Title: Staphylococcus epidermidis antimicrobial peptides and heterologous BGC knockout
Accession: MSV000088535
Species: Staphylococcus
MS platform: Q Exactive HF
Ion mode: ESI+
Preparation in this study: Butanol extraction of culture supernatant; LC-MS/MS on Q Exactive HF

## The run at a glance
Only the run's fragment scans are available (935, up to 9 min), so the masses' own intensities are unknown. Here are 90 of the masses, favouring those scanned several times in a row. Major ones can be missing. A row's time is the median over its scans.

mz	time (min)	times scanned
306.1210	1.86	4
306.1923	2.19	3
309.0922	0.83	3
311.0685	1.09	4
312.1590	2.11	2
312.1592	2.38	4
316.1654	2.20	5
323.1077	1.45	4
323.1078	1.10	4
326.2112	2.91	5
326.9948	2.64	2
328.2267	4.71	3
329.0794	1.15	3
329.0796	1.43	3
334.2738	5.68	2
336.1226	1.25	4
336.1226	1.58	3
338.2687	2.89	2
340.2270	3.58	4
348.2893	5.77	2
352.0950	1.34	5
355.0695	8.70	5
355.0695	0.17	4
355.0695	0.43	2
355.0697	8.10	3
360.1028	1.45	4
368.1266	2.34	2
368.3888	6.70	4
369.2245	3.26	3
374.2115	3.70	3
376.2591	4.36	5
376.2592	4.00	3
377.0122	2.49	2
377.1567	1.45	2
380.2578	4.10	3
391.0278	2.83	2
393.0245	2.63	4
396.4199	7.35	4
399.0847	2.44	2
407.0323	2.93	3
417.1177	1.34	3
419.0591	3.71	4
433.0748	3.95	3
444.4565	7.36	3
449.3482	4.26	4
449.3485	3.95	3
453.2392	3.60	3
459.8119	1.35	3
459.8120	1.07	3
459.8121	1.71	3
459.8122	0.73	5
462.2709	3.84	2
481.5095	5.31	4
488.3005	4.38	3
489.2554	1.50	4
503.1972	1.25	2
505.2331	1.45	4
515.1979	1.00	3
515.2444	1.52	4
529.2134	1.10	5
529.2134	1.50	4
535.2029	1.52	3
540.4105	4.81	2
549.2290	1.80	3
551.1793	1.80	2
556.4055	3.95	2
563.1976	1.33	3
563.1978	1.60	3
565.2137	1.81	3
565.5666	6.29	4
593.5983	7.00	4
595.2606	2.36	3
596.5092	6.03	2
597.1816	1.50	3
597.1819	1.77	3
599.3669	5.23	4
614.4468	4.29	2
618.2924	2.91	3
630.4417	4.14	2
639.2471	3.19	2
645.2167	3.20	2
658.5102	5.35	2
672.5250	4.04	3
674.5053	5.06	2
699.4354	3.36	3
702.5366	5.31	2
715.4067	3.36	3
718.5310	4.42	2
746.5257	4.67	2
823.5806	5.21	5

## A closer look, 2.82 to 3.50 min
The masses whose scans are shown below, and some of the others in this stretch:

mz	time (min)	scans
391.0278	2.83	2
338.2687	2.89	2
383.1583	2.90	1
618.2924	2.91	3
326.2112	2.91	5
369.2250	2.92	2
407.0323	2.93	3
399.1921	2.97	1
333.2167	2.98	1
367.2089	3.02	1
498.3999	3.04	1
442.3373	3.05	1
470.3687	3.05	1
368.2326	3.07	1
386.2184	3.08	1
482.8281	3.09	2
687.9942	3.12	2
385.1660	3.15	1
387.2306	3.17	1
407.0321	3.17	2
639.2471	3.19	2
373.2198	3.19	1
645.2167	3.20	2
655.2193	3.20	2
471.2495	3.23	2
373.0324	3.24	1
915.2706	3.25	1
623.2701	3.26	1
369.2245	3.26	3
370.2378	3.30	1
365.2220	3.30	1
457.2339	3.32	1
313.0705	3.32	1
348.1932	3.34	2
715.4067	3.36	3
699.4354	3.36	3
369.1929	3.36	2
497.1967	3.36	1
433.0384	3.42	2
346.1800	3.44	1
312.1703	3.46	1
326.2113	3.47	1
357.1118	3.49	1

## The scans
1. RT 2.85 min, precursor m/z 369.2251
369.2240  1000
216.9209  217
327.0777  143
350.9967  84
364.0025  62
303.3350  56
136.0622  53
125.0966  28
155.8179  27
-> By mass alone: 136.0622 C5H6N5+, 125.0966 C8H13O+. No formula scored well. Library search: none.

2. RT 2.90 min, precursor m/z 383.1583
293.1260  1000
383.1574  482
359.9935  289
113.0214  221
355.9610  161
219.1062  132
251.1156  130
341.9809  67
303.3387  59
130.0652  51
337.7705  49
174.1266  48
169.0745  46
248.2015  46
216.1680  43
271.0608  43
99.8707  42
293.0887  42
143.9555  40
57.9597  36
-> Neutral losses: C5H8O4 to 251.1156. By mass alone: 130.0652 C9H8N+. No formula scored well. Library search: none.

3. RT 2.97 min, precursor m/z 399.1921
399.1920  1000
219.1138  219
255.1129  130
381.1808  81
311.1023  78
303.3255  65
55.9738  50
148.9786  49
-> Candidate ion formulas, none certain: C22H27N2O5+ 0.37. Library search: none.

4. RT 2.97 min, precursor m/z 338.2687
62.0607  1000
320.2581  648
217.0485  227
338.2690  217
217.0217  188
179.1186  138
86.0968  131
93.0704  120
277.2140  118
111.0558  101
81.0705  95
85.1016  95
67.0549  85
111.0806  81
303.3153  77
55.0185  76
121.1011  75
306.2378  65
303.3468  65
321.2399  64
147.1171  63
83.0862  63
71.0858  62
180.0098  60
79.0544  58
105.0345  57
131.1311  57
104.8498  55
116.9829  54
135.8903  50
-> Likely the lipid NAE 18:3;O (C20H35NO3, [M+H]+).

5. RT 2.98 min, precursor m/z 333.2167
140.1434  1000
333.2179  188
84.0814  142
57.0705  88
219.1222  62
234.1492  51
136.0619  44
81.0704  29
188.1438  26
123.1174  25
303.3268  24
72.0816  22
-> C19H29N2O3+; most likely C19H28N2O3 as [M+H]+. No structure assigned. (p = 0.95). Likely class: Carboxylic acids and derivatives.
Annotated peaks: m/z 57.0705 C4H9+; m/z 84.0814 C5H10N+; m/z 140.1434 C9H18N+; m/z 234.1492 C14H20NO2+ (C5H9NO lost); m/z 333.2179 C19H29N2O3+ (precursor)

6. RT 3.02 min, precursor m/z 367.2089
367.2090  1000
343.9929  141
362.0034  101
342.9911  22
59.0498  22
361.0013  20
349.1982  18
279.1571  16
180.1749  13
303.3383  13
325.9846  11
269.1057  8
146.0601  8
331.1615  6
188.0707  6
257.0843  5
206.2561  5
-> Neutral losses: H2O to 349.1982. By mass alone: 146.0601 C9H8NO+. No formula scored well. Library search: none.

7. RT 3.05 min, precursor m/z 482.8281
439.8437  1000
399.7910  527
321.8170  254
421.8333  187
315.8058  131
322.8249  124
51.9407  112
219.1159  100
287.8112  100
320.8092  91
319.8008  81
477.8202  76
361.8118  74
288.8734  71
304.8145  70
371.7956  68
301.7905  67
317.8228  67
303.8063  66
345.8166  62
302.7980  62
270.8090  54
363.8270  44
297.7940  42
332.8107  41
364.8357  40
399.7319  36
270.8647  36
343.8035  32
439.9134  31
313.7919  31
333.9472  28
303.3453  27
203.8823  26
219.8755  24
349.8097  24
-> Likely inorganic or metal-containing ion. (p = 0.80)

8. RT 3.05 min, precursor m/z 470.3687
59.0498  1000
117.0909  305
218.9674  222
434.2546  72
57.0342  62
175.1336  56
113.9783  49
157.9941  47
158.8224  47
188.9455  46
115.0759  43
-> C23H52NO8+; most likely C23H48O8 as [M+NH4]+. No structure assigned. (p = 0.94). Likely class: Organooxygen compounds.
Annotated peaks: m/z 57.0342 C3H5O+; m/z 59.0498 C3H7O+; m/z 115.0759 C6H11O2+; m/z 117.0909 C6H13O2+; m/z 175.1336 C9H19O3+
Candidates for C23H48O8 [M+NH4]+, with the chance of each: CCOCC(C)OCC(C)OCC(C)OCC(C)OCC(C)OCC(C)OCC(C)O 19%; CCOC(C)COC(C)COC(C)COC(C)COC(C)COC(C)COC(C)CO 18%; something else 63%

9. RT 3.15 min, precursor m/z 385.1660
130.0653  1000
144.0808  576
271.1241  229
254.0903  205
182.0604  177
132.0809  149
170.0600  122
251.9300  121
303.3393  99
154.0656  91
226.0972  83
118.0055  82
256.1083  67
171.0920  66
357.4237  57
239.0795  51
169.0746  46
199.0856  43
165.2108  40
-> C23H21N4O2+; most likely C23H20N4O2 as [M+H]+. No structure assigned. (p = 0.96). Likely class: Indoles and derivatives.
Annotated peaks: m/z 130.0653 C9H8N+; m/z 132.0809 C9H10N+; m/z 144.0808 C10H10N+; m/z 154.0656 C11H8N+; m/z 170.0600 C11H8NO+; m/z 171.0920 C11H11N2+; m/z 182.0604 C12H8NO+; m/z 226.0972 C13H12N3O+; m/z 256.1083 C14H14N3O2+; m/z 271.1241 C19H15N2+
Candidates for C23H20N4O2 [M+H]+, with the chance of each: O=C1NC(Cc2c[nH]c3ccccc23)C(=O)N2Cc3[nH]c4ccccc4c3CC12 43%; O=C1NC(Cc2cc3ccccc3[nH]2)C(=O)N2Cc3[nH]c4ccccc4c3CC12 10%; something else 47%

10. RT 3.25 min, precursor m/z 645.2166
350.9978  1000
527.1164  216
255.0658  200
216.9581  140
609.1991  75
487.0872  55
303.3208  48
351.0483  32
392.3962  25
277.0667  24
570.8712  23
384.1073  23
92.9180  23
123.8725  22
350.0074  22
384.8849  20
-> Candidate ion formulas, none certain: C34H36F2KN2O6+ 0.09. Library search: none.

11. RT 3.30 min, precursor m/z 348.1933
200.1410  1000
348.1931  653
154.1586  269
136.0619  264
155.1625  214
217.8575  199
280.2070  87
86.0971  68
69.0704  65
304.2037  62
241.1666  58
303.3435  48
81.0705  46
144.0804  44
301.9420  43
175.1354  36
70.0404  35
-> Best ion formula, uncertain: C21H27NNaO2+. (p = 0.54).
Annotated peaks: m/z 69.0704 C5H9+; m/z 81.0705 C6H9+; m/z 86.0971 C5H12N+; m/z 144.0804 C10H10N+; m/z 154.1586 C10H20N+; m/z 200.1410 C12H19NNa+; m/z 280.2070 C20H26N+ (CHNaO2 lost); m/z 304.2037 C20H27NNa+ (CO2 lost); m/z 348.1931 C21H27NNaO2+ (precursor)
Candidates for C21H27NO2 [M+Na]+, with the chance of each: 2-[2-(4-tert-butylphenyl)ethylamino]-3-phenylpropanoic acid, CC(C)(C)c1ccc(CCNC(Cc2ccccc2)C(=O)O)cc1 15%; CC(C)c1ccc(CCCNC(Cc2ccccc2)C(=O)O)cc1 (in silico) 5%; something else 80%

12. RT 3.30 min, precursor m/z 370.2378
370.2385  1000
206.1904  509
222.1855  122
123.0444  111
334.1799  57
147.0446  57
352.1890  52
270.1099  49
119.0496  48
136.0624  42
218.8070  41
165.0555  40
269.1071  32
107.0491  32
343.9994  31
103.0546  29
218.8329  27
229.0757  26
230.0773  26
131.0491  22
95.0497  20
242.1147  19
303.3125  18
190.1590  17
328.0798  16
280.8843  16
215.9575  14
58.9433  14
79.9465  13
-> Ion formula C23H32NO3+; adduct and structure open. (p = 0.99).
Annotated peaks: m/z 103.0546 C8H7+; m/z 107.0491 C7H7O+; m/z 119.0496 C8H7O+; m/z 123.0444 C7H7O2+; m/z 131.0491 C9H7O+; m/z 147.0446 C9H7O2+; m/z 165.0555 C9H9O3+; m/z 206.1904 C14H24N+; m/z 222.1855 C14H24NO+; m/z 370.2385 C23H32NO3+ (precursor)

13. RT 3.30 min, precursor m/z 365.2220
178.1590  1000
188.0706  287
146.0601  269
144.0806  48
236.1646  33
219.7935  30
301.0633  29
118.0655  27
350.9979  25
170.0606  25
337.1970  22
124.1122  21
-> Ion formula C23H29N2O2+; adduct and structure open. (p = 0.97).
Annotated peaks: m/z 144.0806 C10H10N+; m/z 146.0601 C9H8NO+; m/z 178.1590 C12H20N+; m/z 188.0706 C11H10NO2+

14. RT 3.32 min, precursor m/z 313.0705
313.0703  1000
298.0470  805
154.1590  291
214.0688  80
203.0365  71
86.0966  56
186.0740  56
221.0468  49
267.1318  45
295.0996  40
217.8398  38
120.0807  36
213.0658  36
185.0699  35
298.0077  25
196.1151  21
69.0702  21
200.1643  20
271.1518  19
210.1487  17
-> C17H13O6+; most likely C17H12O6 as [M+H]+. No structure assigned. (p = 0.96).
Annotated peaks: m/z 298.0470 C16H10O6+•; m/z 313.0703 C17H13O6+ (precursor)

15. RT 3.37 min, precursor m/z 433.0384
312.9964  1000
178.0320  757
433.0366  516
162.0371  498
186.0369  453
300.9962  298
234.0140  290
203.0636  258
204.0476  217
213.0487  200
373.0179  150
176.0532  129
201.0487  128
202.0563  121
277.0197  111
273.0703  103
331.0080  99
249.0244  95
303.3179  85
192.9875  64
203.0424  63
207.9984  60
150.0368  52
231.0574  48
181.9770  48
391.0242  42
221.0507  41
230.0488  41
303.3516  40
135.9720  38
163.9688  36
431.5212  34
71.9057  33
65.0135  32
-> Neutral losses: C2H4O2 to 373.0179, C5H8O4 to 300.9962. No formula scored well. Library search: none.

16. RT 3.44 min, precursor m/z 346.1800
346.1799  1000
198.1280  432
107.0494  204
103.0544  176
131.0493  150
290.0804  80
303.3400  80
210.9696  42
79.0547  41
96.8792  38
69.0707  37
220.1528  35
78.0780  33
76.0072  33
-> Ion formula C23H24NO2+; adduct and structure open. (p = 0.99).
Annotated peaks: m/z 69.0707 C5H9+; m/z 79.0547 C6H7+; m/z 103.0544 C8H7+; m/z 107.0494 C7H7O+; m/z 131.0493 C9H7O+; m/z 198.1280 C14H16N+; m/z 346.1799 C23H24NO2+ (precursor)

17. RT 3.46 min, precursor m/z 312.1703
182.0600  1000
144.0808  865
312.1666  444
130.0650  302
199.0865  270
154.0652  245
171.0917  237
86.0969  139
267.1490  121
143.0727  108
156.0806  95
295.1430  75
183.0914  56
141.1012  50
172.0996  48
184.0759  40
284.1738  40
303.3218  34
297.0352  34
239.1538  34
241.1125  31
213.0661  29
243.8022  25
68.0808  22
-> Ion formula C18H22N3O2+; adduct and structure open. (p = 1.00).
Annotated peaks: m/z 86.0969 C5H12N+; m/z 130.0650 C9H8N+; m/z 143.0727 C10H9N+•; m/z 144.0808 C10H10N+; m/z 154.0652 C11H8N+; m/z 156.0806 C11H10N+; m/z 171.0917 C11H11N2+; m/z 182.0600 C12H8NO+; m/z 183.0914 C12H11N2+; m/z 184.0759 C12H10NO+; m/z 199.0865 C12H11N2O+; m/z 267.1490 C17H19N2O+ (CH3NO lost)

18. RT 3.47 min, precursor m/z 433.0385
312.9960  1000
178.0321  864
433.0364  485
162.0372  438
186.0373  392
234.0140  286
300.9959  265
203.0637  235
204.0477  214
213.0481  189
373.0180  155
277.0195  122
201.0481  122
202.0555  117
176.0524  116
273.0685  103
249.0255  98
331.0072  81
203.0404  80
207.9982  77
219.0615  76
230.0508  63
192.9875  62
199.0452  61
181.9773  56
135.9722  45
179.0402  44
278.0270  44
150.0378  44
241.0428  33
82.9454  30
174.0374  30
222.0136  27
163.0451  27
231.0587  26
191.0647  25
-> C17H19Cl2N2O5S+; most likely C17H18Cl2N2O5S as [M+H]+. No structure assigned. (p = 0.92).
Annotated peaks: m/z 135.9722 C4H4Cl2N+; m/z 150.0378 C8H8NS+; m/z 162.0372 C9H8NS+; m/z 176.0524 C10H10NS+; m/z 178.0321 C9H8NOS+; m/z 181.9773 C5H6Cl2NO2+; m/z 186.0373 C11H8NS+; m/z 192.9875 C10H6ClS+; m/z 204.0477 C11H10NOS+; m/z 207.9982 C10H7ClNS+; m/z 213.0481 C12H9N2S+; m/z 219.0615 C10H16ClOS+; m/z 230.0508 C11H14Cl2N+; m/z 234.0140 C12H9ClNS+; m/z 249.0255 C12H10ClN2S+; m/z 300.9959 C15H8ClNO2S+•; m/z 312.9960 C16H8ClNO2S+•; m/z 331.0072 C13H13Cl2N2O2S+; m/z 373.0180 C15H15Cl2N2O3S+ (C2H4O2 lost); m/z 433.0364 C17H19Cl2N2O5S+ (precursor)
Candidates for C17H18Cl2N2O5S [M+H]+, with the chance of each: CC(=O)OCC(NC(=O)C(Cl)Cl)C(OC(C)=O)c1ccc2nc(C)sc2c1 (in silico) 16%; something else 84%

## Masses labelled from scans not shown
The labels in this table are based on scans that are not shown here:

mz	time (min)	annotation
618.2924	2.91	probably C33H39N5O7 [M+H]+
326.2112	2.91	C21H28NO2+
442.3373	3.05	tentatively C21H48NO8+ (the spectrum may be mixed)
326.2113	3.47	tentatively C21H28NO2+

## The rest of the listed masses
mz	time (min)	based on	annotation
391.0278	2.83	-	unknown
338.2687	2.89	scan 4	likely NAE 18:3;O, C20H35NO3 [M+H]+
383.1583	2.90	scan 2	unknown
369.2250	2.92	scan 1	unknown
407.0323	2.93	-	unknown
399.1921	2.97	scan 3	unknown
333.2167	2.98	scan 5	probably C19H28N2O3 [M+H]+
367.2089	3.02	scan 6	unknown
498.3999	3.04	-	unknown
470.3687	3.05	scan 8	probably C23H48O8 [M+NH4]+
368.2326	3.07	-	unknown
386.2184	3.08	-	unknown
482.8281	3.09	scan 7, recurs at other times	probably an inorganic or metal-containing ion (perhaps background, or a peak's tail)
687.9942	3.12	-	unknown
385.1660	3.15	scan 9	probably C23H20N4O2 [M+H]+
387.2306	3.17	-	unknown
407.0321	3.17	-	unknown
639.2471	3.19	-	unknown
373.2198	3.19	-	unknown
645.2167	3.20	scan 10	unknown
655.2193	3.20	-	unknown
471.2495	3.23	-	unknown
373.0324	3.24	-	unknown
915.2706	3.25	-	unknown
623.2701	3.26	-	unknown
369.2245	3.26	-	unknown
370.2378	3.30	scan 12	C23H32NO3+
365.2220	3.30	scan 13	C23H29N2O2+
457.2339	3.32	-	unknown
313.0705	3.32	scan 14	probably C17H12O6 [M+H]+
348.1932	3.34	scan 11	tentatively C21H27NNaO2+
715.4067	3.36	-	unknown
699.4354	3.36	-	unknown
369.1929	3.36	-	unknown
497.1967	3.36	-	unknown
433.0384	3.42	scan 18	probably C17H18Cl2N2O5S [M+H]+
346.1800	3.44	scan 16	C23H24NO2+
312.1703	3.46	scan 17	C18H22N3O2+
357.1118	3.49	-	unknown